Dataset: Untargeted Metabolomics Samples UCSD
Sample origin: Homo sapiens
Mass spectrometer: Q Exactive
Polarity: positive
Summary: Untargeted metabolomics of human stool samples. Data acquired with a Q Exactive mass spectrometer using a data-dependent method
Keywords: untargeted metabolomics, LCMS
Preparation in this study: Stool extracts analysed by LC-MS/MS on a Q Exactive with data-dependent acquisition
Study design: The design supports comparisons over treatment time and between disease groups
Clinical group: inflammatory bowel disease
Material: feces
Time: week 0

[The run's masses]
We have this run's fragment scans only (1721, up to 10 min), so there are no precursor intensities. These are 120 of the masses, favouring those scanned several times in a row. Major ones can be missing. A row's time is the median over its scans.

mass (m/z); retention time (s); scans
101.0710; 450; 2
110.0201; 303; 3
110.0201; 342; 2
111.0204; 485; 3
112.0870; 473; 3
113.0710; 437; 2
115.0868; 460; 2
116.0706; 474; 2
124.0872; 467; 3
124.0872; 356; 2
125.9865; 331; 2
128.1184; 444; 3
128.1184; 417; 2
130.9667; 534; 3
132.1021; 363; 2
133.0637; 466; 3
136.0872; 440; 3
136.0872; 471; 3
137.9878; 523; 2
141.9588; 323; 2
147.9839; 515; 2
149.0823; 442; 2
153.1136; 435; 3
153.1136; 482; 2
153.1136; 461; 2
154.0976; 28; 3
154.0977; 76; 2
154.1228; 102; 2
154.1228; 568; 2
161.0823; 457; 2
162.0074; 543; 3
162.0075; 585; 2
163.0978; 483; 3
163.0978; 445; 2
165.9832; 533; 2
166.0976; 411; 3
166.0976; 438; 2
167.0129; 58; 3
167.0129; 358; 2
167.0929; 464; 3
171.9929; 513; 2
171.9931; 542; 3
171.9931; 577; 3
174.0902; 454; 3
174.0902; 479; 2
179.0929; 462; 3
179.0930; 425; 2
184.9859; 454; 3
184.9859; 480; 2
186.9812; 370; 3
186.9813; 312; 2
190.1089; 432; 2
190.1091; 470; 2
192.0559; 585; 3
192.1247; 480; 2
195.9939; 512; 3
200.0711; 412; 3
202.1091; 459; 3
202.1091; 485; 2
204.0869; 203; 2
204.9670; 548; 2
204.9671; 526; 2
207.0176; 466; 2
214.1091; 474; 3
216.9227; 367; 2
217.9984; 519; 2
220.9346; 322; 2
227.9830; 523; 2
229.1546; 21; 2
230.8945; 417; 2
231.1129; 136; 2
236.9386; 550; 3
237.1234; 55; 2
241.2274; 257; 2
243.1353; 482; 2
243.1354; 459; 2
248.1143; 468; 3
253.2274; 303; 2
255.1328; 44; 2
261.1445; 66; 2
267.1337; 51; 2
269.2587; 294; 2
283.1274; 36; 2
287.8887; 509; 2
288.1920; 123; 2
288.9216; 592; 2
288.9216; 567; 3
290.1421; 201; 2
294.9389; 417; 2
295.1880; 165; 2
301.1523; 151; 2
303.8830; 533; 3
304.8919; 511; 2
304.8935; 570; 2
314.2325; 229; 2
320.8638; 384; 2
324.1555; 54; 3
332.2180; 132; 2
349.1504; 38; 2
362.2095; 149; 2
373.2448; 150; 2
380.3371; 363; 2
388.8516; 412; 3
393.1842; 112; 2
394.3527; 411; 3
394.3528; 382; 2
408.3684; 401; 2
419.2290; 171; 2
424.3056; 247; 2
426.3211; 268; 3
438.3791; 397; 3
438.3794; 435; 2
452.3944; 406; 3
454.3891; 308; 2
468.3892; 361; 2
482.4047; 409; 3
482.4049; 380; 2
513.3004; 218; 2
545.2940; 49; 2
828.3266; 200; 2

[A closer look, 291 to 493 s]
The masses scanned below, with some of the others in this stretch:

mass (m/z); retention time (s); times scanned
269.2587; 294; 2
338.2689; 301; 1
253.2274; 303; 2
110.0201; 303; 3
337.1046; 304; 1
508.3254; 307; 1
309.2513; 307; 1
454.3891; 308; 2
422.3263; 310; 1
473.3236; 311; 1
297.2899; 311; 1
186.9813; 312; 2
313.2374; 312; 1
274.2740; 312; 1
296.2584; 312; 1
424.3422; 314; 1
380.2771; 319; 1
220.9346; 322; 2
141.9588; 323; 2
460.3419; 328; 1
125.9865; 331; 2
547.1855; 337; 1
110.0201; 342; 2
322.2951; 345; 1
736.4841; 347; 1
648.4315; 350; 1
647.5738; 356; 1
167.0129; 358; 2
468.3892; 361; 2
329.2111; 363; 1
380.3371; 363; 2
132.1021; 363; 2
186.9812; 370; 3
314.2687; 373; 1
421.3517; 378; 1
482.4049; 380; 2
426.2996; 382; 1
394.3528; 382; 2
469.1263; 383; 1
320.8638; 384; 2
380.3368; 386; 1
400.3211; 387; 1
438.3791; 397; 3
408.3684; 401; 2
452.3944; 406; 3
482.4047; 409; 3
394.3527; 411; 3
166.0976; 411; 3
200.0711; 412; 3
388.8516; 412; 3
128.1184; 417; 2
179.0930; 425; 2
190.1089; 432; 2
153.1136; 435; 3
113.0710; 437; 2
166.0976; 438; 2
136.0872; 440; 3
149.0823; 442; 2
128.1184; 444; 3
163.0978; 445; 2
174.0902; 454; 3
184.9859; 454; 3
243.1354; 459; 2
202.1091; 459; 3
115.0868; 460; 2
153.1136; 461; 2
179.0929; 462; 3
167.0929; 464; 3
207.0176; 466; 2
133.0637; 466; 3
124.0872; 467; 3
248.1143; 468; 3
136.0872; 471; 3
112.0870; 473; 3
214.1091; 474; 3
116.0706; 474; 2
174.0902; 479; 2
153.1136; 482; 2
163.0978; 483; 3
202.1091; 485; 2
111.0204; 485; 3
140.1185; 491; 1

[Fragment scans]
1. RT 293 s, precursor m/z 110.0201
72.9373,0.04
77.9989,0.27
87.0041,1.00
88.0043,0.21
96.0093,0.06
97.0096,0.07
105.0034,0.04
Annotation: Likely inorganic or metal-containing ion.

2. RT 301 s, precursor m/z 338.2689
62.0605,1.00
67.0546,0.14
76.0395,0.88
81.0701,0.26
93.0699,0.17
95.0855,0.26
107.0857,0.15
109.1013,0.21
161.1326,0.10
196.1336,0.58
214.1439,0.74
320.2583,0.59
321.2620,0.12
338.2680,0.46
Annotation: Tentatively the lipid NAE 18:3;O (C20H35NO3, [M+H]+).
Annotated peaks:
  62.0605 = C2H8NO+
  67.0546 = C5H7+
  76.0395 = C2H6NO2+
  81.0701 = C6H9+
  93.0699 = C7H9+
  95.0855 = C7H11+
  107.0857 = C8H11+
  109.1013 = C8H13+
  161.1326 = C12H17+
  196.1336 = C11H18NO2+
  214.1439 = C11H20NO3+
  320.2583 = C20H34NO2+
  338.2680 = C20H36NO3+ (precursor)

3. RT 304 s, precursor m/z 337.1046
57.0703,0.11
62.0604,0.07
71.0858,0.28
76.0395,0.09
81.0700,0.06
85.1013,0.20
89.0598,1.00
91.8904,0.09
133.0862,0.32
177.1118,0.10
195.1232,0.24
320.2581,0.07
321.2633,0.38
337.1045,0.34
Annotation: Likely Diethylene glycol dibenzoate, O=C(OCCOCCOC(=O)c1ccccc1)c1ccccc1 (C18H18O5, [M+Na]+). Another ion of the same compound would help confirm this.
Annotated peaks:
  57.0703 = C4H9+
  71.0858 = C5H11+
  81.0700 = C6H9+
  85.1013 = C6H13+
  337.1045 = C18H18NaO5+ (precursor)

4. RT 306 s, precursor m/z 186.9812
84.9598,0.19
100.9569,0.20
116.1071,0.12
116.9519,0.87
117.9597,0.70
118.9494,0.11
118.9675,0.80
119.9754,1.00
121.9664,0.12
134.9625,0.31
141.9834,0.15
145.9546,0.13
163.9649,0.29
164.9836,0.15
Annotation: Likely inorganic or metal-containing ion.

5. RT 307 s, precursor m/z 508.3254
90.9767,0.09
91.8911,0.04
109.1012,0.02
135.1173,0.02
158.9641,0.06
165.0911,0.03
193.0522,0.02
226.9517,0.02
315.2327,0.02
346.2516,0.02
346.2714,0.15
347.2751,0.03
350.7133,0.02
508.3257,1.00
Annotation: Best ion formula, uncertain: C26H47NNaO7+. Another ion of the same compound would help confirm this.

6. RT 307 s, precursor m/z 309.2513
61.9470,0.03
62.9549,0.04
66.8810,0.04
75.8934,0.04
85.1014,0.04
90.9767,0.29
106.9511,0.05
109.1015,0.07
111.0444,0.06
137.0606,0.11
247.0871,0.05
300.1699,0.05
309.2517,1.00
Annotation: Fragments with one fitting formula: 109.1015 C8H13+, 85.1014 C6H13+.

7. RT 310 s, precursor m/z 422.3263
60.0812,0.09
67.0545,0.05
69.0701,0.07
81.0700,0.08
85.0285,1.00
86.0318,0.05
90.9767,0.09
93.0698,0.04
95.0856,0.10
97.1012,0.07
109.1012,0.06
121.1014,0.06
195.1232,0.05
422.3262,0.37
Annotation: Ion formula C25H44NO4+; adduct and structure open. Class: Fatty Acyls.
Annotated peaks:
  60.0812 = C3H10N+
  67.0545 = C5H7+
  69.0701 = C5H9+
  81.0700 = C6H9+
  85.0285 = C4H5O2+
  95.0856 = C7H11+
  97.1012 = C7H13+
  109.1012 = C8H13+
  121.1014 = C9H13+
  422.3262 = C25H44NO4+ (precursor)

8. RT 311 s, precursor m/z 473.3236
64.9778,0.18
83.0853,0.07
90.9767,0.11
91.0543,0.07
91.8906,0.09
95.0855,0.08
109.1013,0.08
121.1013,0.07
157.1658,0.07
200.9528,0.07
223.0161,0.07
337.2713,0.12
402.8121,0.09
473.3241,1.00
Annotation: Best ion formula, uncertain: C27H46NaO5+. This scan alone may not settle the call.

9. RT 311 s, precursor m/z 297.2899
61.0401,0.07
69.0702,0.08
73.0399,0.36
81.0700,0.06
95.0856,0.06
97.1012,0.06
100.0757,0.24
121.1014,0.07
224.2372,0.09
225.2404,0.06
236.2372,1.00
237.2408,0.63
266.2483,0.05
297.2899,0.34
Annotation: Tentatively [(Z)-heptadec-8-enyl]urea, CCCCCCCCC=CCCCCCCCNC(N)=O or a related isomer (C18H36N2O, [M+H]+).
Annotated peaks:
  69.0702 = C5H9+
  73.0399 = C2H5N2O+
  81.0700 = C6H9+
  95.0856 = C7H11+
  97.1012 = C7H13+
  100.0757 = C5H10NO+
  121.1014 = C9H13+
  224.2372 = C15H30N+
  236.2372 = C16H30N+
  266.2483 = C17H32NO+
  297.2899 = C18H37N2O+ (precursor)

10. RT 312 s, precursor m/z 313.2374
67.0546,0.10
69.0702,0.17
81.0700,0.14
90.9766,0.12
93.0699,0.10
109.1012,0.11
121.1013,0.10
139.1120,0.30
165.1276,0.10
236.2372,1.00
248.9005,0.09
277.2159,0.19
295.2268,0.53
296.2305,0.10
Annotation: Best ion formula, uncertain: C18H33O4+.
Annotated peaks:
  67.0546 = C5H7+
  69.0702 = C5H9+
  81.0700 = C6H9+
  93.0699 = C7H9+
  109.1012 = C8H13+
  121.1013 = C9H13+
  139.1120 = C9H15O+
  165.1276 = C11H17O+
  277.2159 = C18H29O2+
  295.2268 = C18H31O3+

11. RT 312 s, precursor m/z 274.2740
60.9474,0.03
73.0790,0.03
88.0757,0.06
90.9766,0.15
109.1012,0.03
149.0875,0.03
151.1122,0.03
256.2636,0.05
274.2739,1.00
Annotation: Best ion formula, uncertain: C16H36NO2+.

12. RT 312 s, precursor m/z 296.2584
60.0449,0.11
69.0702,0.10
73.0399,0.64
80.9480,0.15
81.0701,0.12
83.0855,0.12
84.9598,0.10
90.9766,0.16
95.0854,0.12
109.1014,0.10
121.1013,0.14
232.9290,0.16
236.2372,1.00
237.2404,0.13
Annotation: Probably Cer 18:1;O2, C18H35NO3, as [M+H-H2O]+.
Annotated peaks:
  60.0449 = C2H6NO+
  69.0702 = C5H9+
  81.0701 = C6H9+
  83.0855 = C6H11+
  95.0854 = C7H11+
  109.1014 = C8H13+
  121.1013 = C9H13+
  236.2372 = C16H30N+

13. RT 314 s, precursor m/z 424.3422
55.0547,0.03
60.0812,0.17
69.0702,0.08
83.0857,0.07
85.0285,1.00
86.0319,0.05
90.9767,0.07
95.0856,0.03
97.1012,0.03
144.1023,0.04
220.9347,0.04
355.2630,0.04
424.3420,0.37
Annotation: Ion formula C25H46NO4+; adduct and structure open. Class: Fatty Acyls.
Annotated peaks:
  60.0812 = C3H10N+
  69.0702 = C5H9+
  83.0857 = C6H11+
  85.0285 = C4H5O2+
  424.3420 = C25H46NO4+ (precursor)

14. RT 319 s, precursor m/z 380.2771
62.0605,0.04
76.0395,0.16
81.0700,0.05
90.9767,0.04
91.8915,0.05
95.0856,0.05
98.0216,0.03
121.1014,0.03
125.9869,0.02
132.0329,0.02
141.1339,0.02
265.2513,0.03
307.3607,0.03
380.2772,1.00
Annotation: Tentatively 2-(12-hydroxyoctadecanoylamino)acetic acid, CCCCCCC(O)CCCCCCCCCCC(=O)NCC(=O)O or a related isomer (C20H39NO4, [M+Na]+). Class: Carboxylic acids and derivatives. Another ion of the same compound would help confirm this.
Annotated peaks:
  62.0605 = C2H8NO+
  76.0395 = C2H6NO2+
  81.0700 = C6H9+
  95.0856 = C7H11+
  98.0216 = C2H5NNaO2+
  121.1014 = C9H13+
  265.2513 = C16H34NaO+
  380.2772 = C20H39NNaO4+ (precursor)

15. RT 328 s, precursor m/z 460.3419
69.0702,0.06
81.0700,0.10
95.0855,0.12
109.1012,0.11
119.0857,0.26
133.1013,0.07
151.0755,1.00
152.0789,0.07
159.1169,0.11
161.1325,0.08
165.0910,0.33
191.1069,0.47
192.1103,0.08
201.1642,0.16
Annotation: Ion formula C28H46NO4+; adduct and structure open. Class: Prenol lipids.
Annotated peaks:
  69.0702 = C5H9+
  81.0700 = C6H9+
  95.0855 = C7H11+
  109.1012 = C8H13+
  119.0857 = C9H11+
  133.1013 = C10H13+
  151.0755 = C9H11O2+
  159.1169 = C12H15+
  161.1325 = C12H17+
  165.0910 = C10H13O2+
  191.1069 = C12H15O2+
  201.1642 = C15H21+

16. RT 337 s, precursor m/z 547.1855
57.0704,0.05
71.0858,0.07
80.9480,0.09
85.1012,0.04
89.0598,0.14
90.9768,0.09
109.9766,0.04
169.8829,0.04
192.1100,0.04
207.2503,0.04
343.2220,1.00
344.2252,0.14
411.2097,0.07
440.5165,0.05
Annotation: Fragments with one fitting formula: 89.0598 C4H9O2+, 71.0858 C5H11+.

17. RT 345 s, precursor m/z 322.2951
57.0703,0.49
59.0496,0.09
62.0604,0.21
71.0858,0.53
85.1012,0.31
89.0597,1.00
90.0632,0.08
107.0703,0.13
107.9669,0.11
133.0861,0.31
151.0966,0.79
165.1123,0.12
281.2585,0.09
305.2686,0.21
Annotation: Ion formula C17H40NO4+; adduct and structure open. Class: Organooxygen compounds.
Annotated peaks:
  57.0703 = C4H9+
  59.0496 = C3H7O+
  71.0858 = C5H11+
  85.1012 = C6H13+
  107.0703 = C4H11O3+
  151.0966 = C6H15O4+
  165.1123 = C7H17O4+
  305.2686 = C17H37O4+

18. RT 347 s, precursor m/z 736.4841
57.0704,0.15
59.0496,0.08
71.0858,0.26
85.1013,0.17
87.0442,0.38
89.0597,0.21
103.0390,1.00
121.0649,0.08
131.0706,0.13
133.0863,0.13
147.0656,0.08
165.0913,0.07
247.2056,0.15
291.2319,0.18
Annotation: C37H70NO13+; most likely C37H66O13 as [M+NH4]+. No structure assigned. Class: Phenol ethers.
Annotated peaks:
  57.0704 = C4H9+
  59.0496 = C3H7O+
  71.0858 = C5H11+
  85.1013 = C6H13+
  87.0442 = C4H7O2+
  89.0597 = C4H9O2+
  103.0390 = C4H7O3+
  121.0649 = C8H9O+
  131.0706 = C6H11O3+
  133.0863 = C6H13O3+
  147.0656 = C6H11O4+
  165.0913 = C10H13O2+
  247.2056 = C17H27O+
  291.2319 = C19H31O2+
Possible structures for C37H66O13 [M+NH4]+ (probability):
  CCCCCCCCCc1ccc(OCCOCCOCCOCCOCCOCCOCCOCCOCCOCCOCC(=O)O)cc1, p=0.45
  CCC(C)CCC(CC)c1ccc(OCCOCCOCCOCCOCCOCCOCCOCCOCCOCCOCC(=O)O)cc1, p=0.07
  other, p=0.48

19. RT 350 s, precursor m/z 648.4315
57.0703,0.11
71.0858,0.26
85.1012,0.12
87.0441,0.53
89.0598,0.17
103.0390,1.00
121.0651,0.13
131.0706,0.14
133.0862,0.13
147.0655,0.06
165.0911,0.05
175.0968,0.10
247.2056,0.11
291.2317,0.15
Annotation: Level 3: related to the [M+NH4]+ ion of Nonoxynol-9, CCCCCCCCCc1ccc(OCCOCCOCCOCCOCCOCCOCCOCCOCCO)cc1, with +O -H2 (+13.9793 Da). Likely C33H58O11, observed as [M+NH4]+. The formula is firmer than the structure.
Annotated peaks:
  57.0703 = C4H9+
  71.0858 = C5H11+
  85.1012 = C6H13+
  87.0441 = C4H7O2+
  89.0598 = C4H9O2+
  103.0390 = C4H7O3+
  121.0651 = C8H9O+
  131.0706 = C6H11O3+
  133.0862 = C6H13O3+
  147.0655 = C6H11O4+
  165.0911 = C10H13O2+
  175.0968 = C8H15O4+
  247.2056 = C17H27O+
  291.2317 = C19H31O2+

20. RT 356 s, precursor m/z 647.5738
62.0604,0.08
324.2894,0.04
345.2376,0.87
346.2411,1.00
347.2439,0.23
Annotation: Best ion formula, uncertain: C40H75N2O4+.

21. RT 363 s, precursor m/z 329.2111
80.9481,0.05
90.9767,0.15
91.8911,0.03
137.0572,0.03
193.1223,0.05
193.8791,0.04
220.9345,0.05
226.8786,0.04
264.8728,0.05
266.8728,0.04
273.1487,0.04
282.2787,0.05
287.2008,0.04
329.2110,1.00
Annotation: Mass differences fit C2H2O to 287.2008, C4H8 to 273.1487.

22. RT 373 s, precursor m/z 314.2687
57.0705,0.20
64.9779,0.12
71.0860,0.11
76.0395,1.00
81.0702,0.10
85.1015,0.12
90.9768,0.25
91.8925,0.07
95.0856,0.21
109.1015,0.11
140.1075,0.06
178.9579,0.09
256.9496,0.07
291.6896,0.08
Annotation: [M+H]+ of C18H35NO3: N-palmitoylglycine, CCCCCCCCCCCCCCCC(=O)NCC(=O)O, or an isomer much like it. Class: Carboxylic acids and derivatives.
Annotated peaks:
  57.0705 = C4H9+
  71.0860 = C5H11+
  76.0395 = C2H6NO2+
  81.0702 = C6H9+
  85.1015 = C6H13+
  95.0856 = C7H11+
  109.1015 = C8H13+
  140.1075 = C8H14NO+

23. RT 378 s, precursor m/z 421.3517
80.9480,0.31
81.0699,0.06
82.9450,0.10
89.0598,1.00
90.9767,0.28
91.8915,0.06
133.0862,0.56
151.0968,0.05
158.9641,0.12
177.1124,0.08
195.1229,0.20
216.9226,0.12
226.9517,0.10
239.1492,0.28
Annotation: C23H49O6+; most likely C23H48O6 as [M+H]+. No structure assigned. Class: Organooxygen compounds.
Annotated peaks:
  81.0699 = C6H9+
  151.0968 = C6H15O4+
  195.1229 = C8H19O5+
  239.1492 = C10H23O6+
Possible structures for C23H48O6 [M+H]+ (probability):
  2-[2-[2-[2-(2-tridecoxyethoxy)ethoxy]ethoxy]ethoxy]ethanol, CCCCCCCCCCCCCOCCOCCOCCOCCOCCO, p=0.30
  other, p=0.70

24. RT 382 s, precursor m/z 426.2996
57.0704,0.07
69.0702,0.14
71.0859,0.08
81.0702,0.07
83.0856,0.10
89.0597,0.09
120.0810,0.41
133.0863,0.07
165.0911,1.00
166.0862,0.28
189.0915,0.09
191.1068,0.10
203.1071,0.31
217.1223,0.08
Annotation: Formula candidates: C27H40NO3+, score 0.77. The first would be C27H39NO3 as [M+H]+. Assuming C27H40NO3+: assigned ions: 217.1223 C14H17O2+, 203.1071 C13H15O2+, 191.1068 C12H15O2+, 189.0915 C12H13O2+, 166.0862 C9H12NO2+, 165.0911 C10H13O2+, 120.0810 C8H10N+, 83.0856 C6H11+, 81.0702 C6H9+, 71.0859 C5H11+, 69.0702 C5H9+, 57.0704 C4H9+.

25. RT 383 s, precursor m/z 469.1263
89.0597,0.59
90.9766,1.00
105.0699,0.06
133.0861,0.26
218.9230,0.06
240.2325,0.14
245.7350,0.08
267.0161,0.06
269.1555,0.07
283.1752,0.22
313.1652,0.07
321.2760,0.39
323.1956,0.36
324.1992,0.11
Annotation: Fragments with one fitting formula: 133.0861 C6H13O3+, 105.0699 C8H9+, 89.0597 C4H9O2+. Commonly read as 133.0861 (polyethylene glycol unit), 89.0597 (polyethylene glycol unit), though other structures fit.

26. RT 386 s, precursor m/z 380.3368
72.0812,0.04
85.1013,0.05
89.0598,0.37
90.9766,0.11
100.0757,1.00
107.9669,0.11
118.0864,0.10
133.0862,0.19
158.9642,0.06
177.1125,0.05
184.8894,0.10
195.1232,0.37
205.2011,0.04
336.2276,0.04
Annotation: Ion formula C20H46NO5+; adduct and structure open. Class: Organooxygen compounds.
Annotated peaks:
  85.1013 = C6H13+
  195.1232 = C8H19O5+

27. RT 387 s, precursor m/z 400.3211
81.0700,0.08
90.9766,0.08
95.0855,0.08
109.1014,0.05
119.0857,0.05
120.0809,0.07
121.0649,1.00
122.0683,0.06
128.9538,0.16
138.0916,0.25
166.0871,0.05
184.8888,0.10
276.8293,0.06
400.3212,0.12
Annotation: C26H42NO2+; most likely C26H41NO2 as [M+H]+. No structure assigned. Class: Phenols.
Annotated peaks:
  81.0700 = C6H9+
  95.0855 = C7H11+
  109.1014 = C8H13+
  119.0857 = C9H11+
  120.0809 = C8H10N+
  121.0649 = C8H9O+
  138.0916 = C8H12NO+
  166.0871 = C9H12NO2+
  400.3212 = C26H42NO2+ (precursor)

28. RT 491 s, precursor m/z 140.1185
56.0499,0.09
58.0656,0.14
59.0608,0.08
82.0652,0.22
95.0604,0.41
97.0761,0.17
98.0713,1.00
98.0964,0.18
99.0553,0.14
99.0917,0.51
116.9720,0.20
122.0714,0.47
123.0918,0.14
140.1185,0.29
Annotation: Ion formula C7H14N3+; adduct and structure open.
Annotated peaks:
  56.0499 = C3H6N+
  58.0656 = C3H8N+
  59.0608 = C2H7N2+
  82.0652 = C5H8N+
  95.0604 = C5H7N2+
  97.0761 = C5H9N2+
  98.0713 = C4H8N3+
  98.0964 = C6H12N+
  99.0917 = C5H11N2+
  123.0918 = C7H11N2+
  140.1185 = C7H14N3+ (precursor)

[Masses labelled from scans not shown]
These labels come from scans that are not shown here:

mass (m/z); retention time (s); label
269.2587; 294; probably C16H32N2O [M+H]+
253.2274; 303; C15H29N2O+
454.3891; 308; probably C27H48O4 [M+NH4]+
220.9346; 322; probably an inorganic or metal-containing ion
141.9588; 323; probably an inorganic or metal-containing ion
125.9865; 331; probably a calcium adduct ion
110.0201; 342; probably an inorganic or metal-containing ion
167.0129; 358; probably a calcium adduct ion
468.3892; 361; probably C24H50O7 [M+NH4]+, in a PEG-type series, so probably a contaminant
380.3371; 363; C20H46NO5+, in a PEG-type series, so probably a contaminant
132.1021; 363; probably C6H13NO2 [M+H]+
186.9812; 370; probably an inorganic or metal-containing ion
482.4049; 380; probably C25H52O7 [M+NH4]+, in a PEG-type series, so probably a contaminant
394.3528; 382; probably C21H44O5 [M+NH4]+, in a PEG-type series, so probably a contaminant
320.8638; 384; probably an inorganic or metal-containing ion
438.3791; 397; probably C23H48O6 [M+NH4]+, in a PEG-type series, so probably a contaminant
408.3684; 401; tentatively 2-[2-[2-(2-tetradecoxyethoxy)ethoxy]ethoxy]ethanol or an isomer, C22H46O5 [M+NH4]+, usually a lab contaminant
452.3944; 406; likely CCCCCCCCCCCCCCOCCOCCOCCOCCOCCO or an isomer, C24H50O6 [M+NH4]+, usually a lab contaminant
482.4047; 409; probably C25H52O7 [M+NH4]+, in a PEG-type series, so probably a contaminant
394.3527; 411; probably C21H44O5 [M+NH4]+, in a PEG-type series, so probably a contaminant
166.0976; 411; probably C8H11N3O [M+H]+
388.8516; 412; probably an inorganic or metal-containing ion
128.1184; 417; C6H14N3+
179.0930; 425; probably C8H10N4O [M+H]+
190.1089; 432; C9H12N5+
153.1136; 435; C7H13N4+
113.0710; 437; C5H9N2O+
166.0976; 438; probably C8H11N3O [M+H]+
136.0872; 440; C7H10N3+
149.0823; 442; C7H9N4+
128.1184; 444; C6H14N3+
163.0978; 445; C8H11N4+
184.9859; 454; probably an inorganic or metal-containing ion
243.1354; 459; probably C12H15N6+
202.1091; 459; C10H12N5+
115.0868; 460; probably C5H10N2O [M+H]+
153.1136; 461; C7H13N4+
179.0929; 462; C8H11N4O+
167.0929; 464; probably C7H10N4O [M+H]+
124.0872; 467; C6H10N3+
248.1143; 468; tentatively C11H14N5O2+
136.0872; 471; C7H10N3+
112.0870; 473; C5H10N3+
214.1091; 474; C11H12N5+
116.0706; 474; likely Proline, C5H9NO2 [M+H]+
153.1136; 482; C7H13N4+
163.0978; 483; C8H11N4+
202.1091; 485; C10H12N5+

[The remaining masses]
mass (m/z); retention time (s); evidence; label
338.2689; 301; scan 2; tentatively NAE 18:3;O, C20H35NO3 [M+H]+
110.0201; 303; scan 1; probably an inorganic or metal-containing ion
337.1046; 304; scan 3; likely Diethylene glycol dibenzoate, C18H18O5 [M+Na]+, usually a lab contaminant
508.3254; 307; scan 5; tentatively C26H47NNaO7+
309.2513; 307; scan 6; not assigned
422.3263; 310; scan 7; C25H44NO4+
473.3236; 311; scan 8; tentatively C27H46NaO5+
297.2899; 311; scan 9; tentatively [(Z)-heptadec-8-enyl]urea or an isomer, C18H36N2O [M+H]+
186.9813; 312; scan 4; probably an inorganic or metal-containing ion
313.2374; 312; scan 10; tentatively C18H33O4+
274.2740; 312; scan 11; tentatively C16H36NO2+
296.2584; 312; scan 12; likely Cer 18:1;O2, C18H35NO3 [M+H-H2O]+
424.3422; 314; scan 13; C25H46NO4+
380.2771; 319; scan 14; tentatively 2-(12-hydroxyoctadecanoylamino)acetic acid or an isomer, C20H39NO4 [M+Na]+
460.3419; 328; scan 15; C28H46NO4+
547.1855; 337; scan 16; not assigned
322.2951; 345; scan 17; C17H40NO4+
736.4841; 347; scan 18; probably C37H66O13 [M+NH4]+
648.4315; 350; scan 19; probably C33H58O11 [M+NH4]+
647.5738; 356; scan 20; tentatively C40H75N2O4+
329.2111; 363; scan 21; not assigned
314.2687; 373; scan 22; N-palmitoylglycine or an isomer, C18H35NO3 [M+H]+
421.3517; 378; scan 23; probably C23H48O6 [M+H]+
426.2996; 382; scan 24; not assigned
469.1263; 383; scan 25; not assigned
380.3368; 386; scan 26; C20H46NO5+
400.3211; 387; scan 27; probably C26H41NO2 [M+H]+
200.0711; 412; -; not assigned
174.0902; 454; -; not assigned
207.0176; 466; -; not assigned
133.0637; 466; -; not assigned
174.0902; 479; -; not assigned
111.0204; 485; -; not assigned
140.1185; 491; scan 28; C7H14N3+